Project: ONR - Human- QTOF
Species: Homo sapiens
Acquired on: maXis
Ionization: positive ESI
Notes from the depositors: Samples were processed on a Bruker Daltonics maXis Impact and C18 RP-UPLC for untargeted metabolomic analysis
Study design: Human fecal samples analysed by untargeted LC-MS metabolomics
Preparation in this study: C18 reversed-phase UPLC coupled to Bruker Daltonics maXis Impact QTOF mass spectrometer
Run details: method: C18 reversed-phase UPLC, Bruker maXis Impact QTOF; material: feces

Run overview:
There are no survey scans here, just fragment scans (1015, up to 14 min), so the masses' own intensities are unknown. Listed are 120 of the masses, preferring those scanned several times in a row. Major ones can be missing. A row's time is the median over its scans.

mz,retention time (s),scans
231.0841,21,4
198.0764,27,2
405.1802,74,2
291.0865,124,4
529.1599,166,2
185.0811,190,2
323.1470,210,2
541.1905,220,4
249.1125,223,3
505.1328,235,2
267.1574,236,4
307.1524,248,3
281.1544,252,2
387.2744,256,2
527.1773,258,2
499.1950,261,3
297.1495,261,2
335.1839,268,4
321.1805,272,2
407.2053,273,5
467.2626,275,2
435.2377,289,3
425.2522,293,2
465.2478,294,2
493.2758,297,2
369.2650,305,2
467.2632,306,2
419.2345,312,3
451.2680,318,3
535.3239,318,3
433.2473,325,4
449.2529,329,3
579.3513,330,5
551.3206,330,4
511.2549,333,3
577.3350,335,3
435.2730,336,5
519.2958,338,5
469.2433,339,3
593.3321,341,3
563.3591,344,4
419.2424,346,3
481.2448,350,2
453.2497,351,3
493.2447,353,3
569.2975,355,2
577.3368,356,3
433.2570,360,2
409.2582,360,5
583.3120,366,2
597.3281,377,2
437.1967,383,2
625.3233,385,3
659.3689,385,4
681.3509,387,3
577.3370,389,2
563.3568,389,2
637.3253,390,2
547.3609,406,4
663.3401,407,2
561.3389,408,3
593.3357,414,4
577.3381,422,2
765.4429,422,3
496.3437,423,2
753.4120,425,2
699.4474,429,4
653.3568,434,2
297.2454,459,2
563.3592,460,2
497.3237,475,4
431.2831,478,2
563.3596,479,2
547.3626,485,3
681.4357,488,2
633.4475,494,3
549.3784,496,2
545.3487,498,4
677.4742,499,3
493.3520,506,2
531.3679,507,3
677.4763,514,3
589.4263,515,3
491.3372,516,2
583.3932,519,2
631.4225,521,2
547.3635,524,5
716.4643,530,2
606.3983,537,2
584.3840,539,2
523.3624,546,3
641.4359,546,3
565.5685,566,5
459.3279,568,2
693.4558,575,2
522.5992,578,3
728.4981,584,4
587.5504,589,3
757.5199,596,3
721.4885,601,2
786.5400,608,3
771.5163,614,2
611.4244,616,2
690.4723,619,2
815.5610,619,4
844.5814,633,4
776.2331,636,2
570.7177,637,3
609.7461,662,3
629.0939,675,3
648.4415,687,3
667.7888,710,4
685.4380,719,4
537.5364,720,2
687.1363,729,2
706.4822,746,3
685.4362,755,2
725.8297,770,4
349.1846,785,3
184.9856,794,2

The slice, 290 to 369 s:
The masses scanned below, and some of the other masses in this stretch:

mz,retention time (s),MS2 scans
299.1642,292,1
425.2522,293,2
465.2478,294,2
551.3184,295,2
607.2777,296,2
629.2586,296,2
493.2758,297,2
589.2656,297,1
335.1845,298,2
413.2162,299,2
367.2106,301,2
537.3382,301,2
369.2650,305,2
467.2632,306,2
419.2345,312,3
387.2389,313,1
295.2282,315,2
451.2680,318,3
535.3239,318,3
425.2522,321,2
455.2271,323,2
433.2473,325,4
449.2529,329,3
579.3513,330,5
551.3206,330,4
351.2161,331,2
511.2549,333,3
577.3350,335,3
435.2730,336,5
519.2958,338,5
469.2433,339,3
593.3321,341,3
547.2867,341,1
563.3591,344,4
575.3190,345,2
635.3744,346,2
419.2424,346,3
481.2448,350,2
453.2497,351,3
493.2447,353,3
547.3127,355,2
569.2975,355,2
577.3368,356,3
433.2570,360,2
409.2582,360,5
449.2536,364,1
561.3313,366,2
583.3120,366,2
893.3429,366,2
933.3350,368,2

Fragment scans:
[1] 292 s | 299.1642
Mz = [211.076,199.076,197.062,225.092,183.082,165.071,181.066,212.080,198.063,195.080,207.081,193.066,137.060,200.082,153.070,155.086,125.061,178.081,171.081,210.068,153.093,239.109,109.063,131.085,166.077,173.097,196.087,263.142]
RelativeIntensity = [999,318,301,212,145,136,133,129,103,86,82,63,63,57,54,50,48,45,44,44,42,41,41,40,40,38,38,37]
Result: Tentatively Oc1ccc2cc1-c1cc(ccc1O)CCC(O)CCCC2 or a related isomer (C19H22O3, [M+H]+). Estimated probability 0.52.
Assigned peaks:
- 125.061 C7H9O2+
- 131.085 C10H11+
- 137.060 C8H9O2+
- 153.070 C12H9+
- 153.093 C9H13O2+
- 155.086 C12H11+
- 165.071 C13H9+
- 171.081 C12H11O+
- 181.066 C13H9O+
- 183.082 C13H11O+
- 195.080 C14H11O+
- 197.062 C13H9O2+
- 199.076 C13H11O2+
- 211.076 C14H11O2+ (loss of C5H12O)
- 225.092 C15H13O2+ (loss of C4H10O)
- 239.109 C16H15O2+ (loss of C3H8O)
Ranked candidates for C19H22O3 [M+H]+:
- 41% Oc1ccc2cc1-c1cc(ccc1O)CCC(O)CCCC2
- 6% Acerogenin B, Oc1ccc2cc1Oc1ccc(cc1)CCCCC(O)CC2
- 53% not listed

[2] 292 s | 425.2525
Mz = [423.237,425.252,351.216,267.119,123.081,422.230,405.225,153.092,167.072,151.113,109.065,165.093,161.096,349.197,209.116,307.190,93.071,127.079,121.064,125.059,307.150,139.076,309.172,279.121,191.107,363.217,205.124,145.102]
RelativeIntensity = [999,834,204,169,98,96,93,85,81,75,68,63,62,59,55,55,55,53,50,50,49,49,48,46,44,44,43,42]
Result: By mass alone: 93.071 C7H9+. Formula candidates: C21H38NaO7+, score 0.36.

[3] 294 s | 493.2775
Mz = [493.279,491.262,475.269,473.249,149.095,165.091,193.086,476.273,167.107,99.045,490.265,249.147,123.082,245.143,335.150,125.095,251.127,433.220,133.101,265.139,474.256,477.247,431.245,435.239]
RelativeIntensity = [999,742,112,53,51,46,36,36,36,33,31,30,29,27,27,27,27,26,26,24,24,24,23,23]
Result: Mass differences fit H2O to 475.269. Formula candidates: C22H41N2O10+, score 0.41; C25H42NaO8+, score 0.17.

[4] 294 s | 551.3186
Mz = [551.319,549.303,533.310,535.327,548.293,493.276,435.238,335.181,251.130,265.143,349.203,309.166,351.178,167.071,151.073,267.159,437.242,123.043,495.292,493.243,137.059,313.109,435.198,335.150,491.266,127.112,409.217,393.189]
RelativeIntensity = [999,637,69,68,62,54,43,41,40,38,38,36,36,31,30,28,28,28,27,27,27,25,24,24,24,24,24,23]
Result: Mass differences fit H2O to 533.310. Formula candidates: C25H47N2O11+, score 0.26; C28H48NaO9+, score 0.10; C29H47N2O6S+, score 0.09.

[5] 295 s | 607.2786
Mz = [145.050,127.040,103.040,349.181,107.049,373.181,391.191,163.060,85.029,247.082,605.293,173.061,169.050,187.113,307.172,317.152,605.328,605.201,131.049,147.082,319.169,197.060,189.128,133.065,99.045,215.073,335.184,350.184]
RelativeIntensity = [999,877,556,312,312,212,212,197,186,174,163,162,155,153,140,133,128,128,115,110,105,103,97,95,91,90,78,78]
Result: C31H43O12+; most likely C31H42O12 as [M+H]+. No structure assigned. Estimated probability 0.90.
Assigned peaks:
- 85.029 C4H5O2+
- 99.045 C5H7O2+
- 103.040 C4H7O3+
- 107.049 C7H7O+
- 127.040 C6H7O3+
- 131.049 C9H7O+
- 133.065 C9H9O+
- 145.050 C6H9O4+
- 147.082 C10H11O+
- 163.060 C6H11O5+
- 169.050 C8H9O4+
- 173.061 C11H9O2+
- 187.113 C13H15O+
- 189.128 C13H17O+
- 197.060 C13H9O2+
- 215.073 C13H11O3+
- 247.082 C10H15O7+
- 307.172 C21H23O2+
- 317.152 C22H21O2+
- 319.169 C22H23O2+
- 335.184 C19H27O5+
- 349.181 C23H25O3+
Ranked candidates for C31H42O12 [M+H]+:
- 13% CC(O)(CC(=O)O)CC(=O)OCC1OC(OC(CCCCc2ccc(O)cc2)CCc2ccc(O)cc2)C(O)C(O)C1O (in silico)
- 87% not listed

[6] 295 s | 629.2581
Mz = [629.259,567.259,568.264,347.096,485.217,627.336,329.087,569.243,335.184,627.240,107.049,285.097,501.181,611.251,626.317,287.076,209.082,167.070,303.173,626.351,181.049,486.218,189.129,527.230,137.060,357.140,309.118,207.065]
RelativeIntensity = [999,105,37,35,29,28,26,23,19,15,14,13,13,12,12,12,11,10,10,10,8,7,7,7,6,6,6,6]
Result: Appears at about the same time as scan 5, and the two masses fit one molecule, C31H42O12, as [M+H]+ there and [M+Na]+ here. So this ion is probably C31H42NaO12+.
Assigned peaks:
- 137.060 C8H9O2+
- 189.129 C13H17O+
- 357.140 C13H25O11+
- 501.181 C26H29O10+
- 567.259 C30H40NaO9+ (loss of CH2O3)
- 611.251 C31H40NaO11+ (loss of H2O)
- 629.259 C31H42NaO12+ (precursor)

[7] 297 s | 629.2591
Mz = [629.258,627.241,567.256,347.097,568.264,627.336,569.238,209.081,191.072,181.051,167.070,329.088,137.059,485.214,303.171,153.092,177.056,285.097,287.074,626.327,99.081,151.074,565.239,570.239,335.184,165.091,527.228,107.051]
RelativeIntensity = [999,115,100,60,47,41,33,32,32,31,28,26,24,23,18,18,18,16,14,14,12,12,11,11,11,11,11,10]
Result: Elutes with scan 5, and the two masses fit one molecule, C31H42O12, as [M+H]+ there and [M+Na]+ here. That would make the ion C31H42NaO12+.
Assigned peaks:
- 99.081 C6H11O+
- 107.051 C7H7O+
- 151.074 C7H12NaO2+
- 153.092 C9H13O2+
- 165.091 C10H13O2+
- 177.056 C10H9O3+
- 181.051 C9H9O4+
- 191.072 C11H11O3+
- 303.171 C20H24NaO+
- 565.239 C30H38NaO9+ (loss of CH2O2 + H2O)
- 567.256 C30H40NaO9+ (loss of CH2O3)
- 569.238 C29H38NaO10+ (loss of C2H4O2)
- 629.258 C31H42NaO12+ (precursor)

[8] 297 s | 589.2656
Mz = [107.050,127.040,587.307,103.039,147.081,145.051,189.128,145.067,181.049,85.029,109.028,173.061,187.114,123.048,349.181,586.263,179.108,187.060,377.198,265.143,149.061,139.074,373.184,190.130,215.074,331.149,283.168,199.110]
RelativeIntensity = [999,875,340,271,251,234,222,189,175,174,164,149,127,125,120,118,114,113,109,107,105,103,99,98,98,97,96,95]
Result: The ion is C31H41O11+. Estimated probability 0.92.
Assigned peaks:
- 85.029 C4H5O2+
- 103.039 C4H7O3+
- 107.050 C7H7O+
- 109.028 C6H5O2+
- 127.040 C6H7O3+
- 145.051 C6H9O4+
- 147.081 C10H11O+
- 149.061 C9H9O2+
- 173.061 C11H9O2+
- 179.108 C11H15O2+
- 181.049 C9H9O4+
- 187.060 C8H11O5+
- 187.114 C13H15O+
- 189.128 C13H17O+
- 215.074 C13H11O3+
- 265.143 C15H21O4+
- 283.168 C19H23O2+
- 349.181 C23H25O3+
- 373.184 C18H29O8+
- 377.198 C21H29O6+

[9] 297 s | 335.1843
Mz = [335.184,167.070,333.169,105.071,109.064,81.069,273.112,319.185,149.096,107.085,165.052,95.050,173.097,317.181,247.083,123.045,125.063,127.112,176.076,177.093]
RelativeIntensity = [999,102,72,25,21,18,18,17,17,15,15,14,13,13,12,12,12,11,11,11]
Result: Best ion formula, uncertain: C17H28NaO5+. A better scan would help confirm this. Estimated probability 0.68.
Assigned peaks:
- 95.050 C6H7O+
- 105.071 C8H9+
- 123.045 C7H7O2+
- 127.112 C8H15O+
- 149.096 C10H13O+
- 165.052 C7H10NaO3+
- 173.097 C12H13O+
- 177.093 C11H13O2+
- 335.184 C17H28NaO5+ (precursor)
Ranked candidates for C17H28O5 [M+Na]+:
- 11% Arteether, CCOC1OC2OC3(C)CCC4C(C)CCC(C1C)C24OO3
- 89% not listed

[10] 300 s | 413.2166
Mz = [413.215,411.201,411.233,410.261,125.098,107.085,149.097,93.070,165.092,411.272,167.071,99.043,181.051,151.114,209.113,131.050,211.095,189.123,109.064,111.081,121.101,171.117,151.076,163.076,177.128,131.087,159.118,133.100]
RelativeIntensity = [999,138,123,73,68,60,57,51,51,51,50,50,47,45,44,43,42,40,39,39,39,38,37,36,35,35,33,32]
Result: By mass alone: 151.114 C10H15O+.

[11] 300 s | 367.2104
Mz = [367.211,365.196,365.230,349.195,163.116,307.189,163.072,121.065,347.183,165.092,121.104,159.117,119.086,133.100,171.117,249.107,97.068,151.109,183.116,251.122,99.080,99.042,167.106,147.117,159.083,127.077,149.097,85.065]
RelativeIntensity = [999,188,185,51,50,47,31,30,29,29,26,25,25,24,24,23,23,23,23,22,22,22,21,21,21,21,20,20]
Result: Best ion formula, uncertain: C18H32NaO6+. A better scan would help confirm this.

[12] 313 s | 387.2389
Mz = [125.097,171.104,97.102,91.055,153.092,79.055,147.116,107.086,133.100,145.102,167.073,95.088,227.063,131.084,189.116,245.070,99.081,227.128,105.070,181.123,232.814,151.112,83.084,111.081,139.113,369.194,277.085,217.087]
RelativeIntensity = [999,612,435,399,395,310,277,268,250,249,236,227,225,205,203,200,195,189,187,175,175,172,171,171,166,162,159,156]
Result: Best ion formula, uncertain: C20H35O7+. Estimated probability 0.58.
Assigned peaks:
- 79.055 C6H7+
- 83.084 C6H11+
- 91.055 C7H7+
- 95.088 C7H11+
- 97.102 C7H13+
- 99.081 C6H11O+
- 105.070 C8H9+
- 107.086 C8H11+
- 111.081 C7H11O+
- 125.097 C8H13O+
- 131.084 C10H11+
- 133.100 C10H13+
- 139.113 C9H15O+
- 145.102 C11H13+
- 147.116 C11H15+
- 151.112 C10H15O+
- 153.092 C9H13O2+
- 171.104 C9H15O3+
- 181.123 C11H17O2+
- 227.128 C12H19O4+

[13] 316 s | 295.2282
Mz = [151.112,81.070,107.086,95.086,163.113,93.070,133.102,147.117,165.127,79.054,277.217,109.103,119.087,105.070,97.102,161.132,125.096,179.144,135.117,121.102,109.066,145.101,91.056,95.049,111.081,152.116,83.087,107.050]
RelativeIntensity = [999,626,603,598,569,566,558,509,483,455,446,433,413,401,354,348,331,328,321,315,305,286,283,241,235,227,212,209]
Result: Level 3: C18H30O3 | [M+H]+ | FA 18:3;O or isomer. Compound class: fatty acid.
Assigned peaks:
- 79.054 C6H7+
- 81.070 C6H9+
- 83.087 C6H11+
- 91.056 C7H7+
- 93.070 C7H9+
- 95.049 C6H7O+
- 95.086 C7H11+
- 97.102 C7H13+
- 105.070 C8H9+
- 107.086 C8H11+
- 109.066 C7H9O+
- 109.103 C8H13+
- 111.081 C7H11O+
- 119.087 C9H11+
- 121.102 C9H13+
- 125.096 C8H13O+
- 133.102 C10H13+
- 135.117 C10H15+
- 147.117 C11H15+
- 151.112 C10H15O+
- 161.132 C12H17+
- 165.127 C11H17O+
- 179.144 C12H19O+
- 277.217 C18H29O2+ (loss of H2O)

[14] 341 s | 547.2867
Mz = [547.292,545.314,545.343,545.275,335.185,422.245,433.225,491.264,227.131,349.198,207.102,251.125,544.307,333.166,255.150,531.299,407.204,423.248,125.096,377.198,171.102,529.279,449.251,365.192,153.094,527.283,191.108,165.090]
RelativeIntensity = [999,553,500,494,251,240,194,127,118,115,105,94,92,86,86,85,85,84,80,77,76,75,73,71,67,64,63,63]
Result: Mass differences fit H2O to 529.279, HF to 527.283.

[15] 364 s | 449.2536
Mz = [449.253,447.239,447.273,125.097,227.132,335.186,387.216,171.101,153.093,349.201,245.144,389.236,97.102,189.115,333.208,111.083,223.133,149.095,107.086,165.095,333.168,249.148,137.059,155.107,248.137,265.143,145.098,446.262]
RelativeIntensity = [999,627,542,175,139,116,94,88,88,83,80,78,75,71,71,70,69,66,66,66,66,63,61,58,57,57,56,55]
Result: Mass differences fit C2H4O2 to 389.236. By mass alone: 111.083 C7H11O+, 97.102 C7H13+.

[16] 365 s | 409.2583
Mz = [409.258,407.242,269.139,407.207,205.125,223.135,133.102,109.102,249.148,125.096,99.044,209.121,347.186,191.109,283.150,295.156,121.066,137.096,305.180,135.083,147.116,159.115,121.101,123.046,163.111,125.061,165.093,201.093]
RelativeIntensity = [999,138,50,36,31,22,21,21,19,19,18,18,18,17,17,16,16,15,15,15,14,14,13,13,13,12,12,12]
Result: Best ion formula, uncertain: C21H38NaO6+. A better scan would help confirm this. Estimated probability 0.67.
Assigned peaks:
- 109.102 C8H13+
- 121.066 C8H9O+
- 123.046 C7H7O2+
- 125.061 C7H9O2+
- 133.102 C10H13+
- 135.083 C9H11O+
- 165.093 C10H13O2+
- 191.109 C12H15O2+
- 201.093 C13H13O2+
- 205.125 C13H17O2+
- 209.121 C12H17O3+
- 223.135 C13H19O3+
- 249.148 C13H22NaO3+
- 283.150 C13H24NaO5+
- 295.156 C14H24NaO5+
- 409.258 C21H38NaO6+ (precursor)

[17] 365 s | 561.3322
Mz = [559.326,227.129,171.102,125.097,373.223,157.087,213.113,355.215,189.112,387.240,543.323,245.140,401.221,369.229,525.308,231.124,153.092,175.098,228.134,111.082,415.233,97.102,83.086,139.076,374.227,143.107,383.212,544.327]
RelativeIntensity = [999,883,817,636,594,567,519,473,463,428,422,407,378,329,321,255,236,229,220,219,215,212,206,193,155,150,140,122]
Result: Best ion formula, uncertain: C28H49O11+. Estimated probability 0.76.
Assigned peaks:
- 83.086 C6H11+
- 97.102 C7H13+
- 111.082 C7H11O+
- 125.097 C8H13O+
- 139.076 C8H11O2+
- 143.107 C8H15O2+
- 153.092 C9H13O2+
- 157.087 C8H13O3+
- 171.102 C9H15O3+
- 175.098 C8H15O4+
- 189.112 C9H17O4+
- 213.113 C11H17O4+
- 227.129 C12H19O4+
- 231.124 C11H19O5+
- 245.140 C12H21O5+
- 355.215 C19H31O6+
- 369.229 C20H33O6+
- 373.223 C19H33O7+
- 383.212 C20H31O7+
- 387.240 C20H35O7+
- 401.221 C20H33O8+
- 415.233 C21H35O8+
- 525.308 C28H45O9+ (loss of 2 H2O)
- 543.323 C28H47O10+ (loss of H2O)

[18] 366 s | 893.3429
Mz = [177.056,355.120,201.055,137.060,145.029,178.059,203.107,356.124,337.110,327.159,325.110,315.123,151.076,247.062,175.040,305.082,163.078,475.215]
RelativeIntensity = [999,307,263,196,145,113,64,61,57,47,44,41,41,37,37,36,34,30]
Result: C50H53O15+; most likely C50H52O15 as [M+H]+. No structure assigned. Estimated probability 0.79.
Assigned peaks:
- 137.060 C8H9O2+
- 145.029 C9H5O2+
- 151.076 C9H11O2+
- 177.056 C10H9O3+
- 201.055 C12H9O3+
- 203.107 C13H15O2+
- 315.123 C18H19O5+
- 325.110 C19H17O5+
- 327.159 C20H23O4+
- 337.110 C20H17O5+
- 355.120 C20H19O6+

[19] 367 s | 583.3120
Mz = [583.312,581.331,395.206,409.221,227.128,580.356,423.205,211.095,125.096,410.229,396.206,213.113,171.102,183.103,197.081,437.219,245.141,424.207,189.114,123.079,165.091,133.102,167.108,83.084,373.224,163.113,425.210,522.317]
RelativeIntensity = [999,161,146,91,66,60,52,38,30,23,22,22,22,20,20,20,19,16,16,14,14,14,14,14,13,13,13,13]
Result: C28H48NaO11+; most likely C28H48O11 as [M+Na]+. No structure assigned. A better scan would help confirm this. Estimated probability 0.78.
Assigned peaks:
- 123.079 C6H12NaO+
- 125.096 C8H13O+
- 133.102 C10H13+
- 163.113 C11H15O+
- 165.091 C10H13O2+
- 167.108 C10H15O2+
- 183.103 C10H15O3+
- 189.114 C9H17O4+
- 245.141 C12H21O5+
- 423.205 C20H32NaO8+
- 437.219 C21H34NaO8+
- 583.312 C28H48NaO11+ (precursor)

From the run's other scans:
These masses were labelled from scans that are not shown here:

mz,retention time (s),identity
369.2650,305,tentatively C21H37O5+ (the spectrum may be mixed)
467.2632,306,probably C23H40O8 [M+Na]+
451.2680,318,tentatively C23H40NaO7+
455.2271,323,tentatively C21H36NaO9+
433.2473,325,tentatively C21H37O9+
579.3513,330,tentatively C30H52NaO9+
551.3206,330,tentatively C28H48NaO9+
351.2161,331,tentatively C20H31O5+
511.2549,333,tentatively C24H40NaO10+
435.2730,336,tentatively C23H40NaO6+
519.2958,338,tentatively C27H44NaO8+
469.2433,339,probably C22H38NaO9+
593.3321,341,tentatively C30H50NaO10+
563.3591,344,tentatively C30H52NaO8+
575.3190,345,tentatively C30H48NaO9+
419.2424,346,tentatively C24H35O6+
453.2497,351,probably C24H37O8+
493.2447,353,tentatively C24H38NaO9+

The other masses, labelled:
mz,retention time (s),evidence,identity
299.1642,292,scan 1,"tentatively Oc1ccc2cc1-c1cc(ccc1O)CCC(O)CCCC2 or an isomer, C19H22O3 [M+H]+"
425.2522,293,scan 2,no label
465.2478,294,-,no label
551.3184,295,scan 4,no label
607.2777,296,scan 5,probably C31H42O12 [M+H]+
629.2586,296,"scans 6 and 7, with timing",probably [M+Na]+ of the molecule that gives 607.2777 (C31H42O12)
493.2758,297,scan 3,no label
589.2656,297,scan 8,C31H41O11+
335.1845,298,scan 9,tentatively C17H28NaO5+
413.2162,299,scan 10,no label
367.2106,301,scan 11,tentatively C18H32NaO6+
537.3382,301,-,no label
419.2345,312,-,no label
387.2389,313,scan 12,tentatively C20H35O7+
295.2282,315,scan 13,"tentatively FA 18:3;O or an isomer, C18H30O3 [M+H]+"
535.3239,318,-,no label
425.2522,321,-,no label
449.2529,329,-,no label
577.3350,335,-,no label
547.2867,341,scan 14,no label
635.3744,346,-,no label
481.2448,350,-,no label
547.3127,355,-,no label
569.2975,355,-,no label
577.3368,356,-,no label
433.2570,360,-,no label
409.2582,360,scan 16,tentatively C21H38NaO6+
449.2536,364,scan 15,no label
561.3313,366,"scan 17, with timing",probably [M+H]+ of the molecule that gives 583.3120 (C28H48O11)
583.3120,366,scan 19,probably C28H48O11 [M+Na]+
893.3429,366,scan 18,probably C50H52O15 [M+H]+
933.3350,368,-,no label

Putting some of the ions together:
- At 296 s, 2 masses probably come from one molecule, C31H42O12: 607.2777 [M+H]+ and 629.2586 [M+Na]+.
- At 366 s, 2 masses probably come from one molecule, C28H48O11: 583.3120 [M+Na]+ and 561.3313 [M+H]+.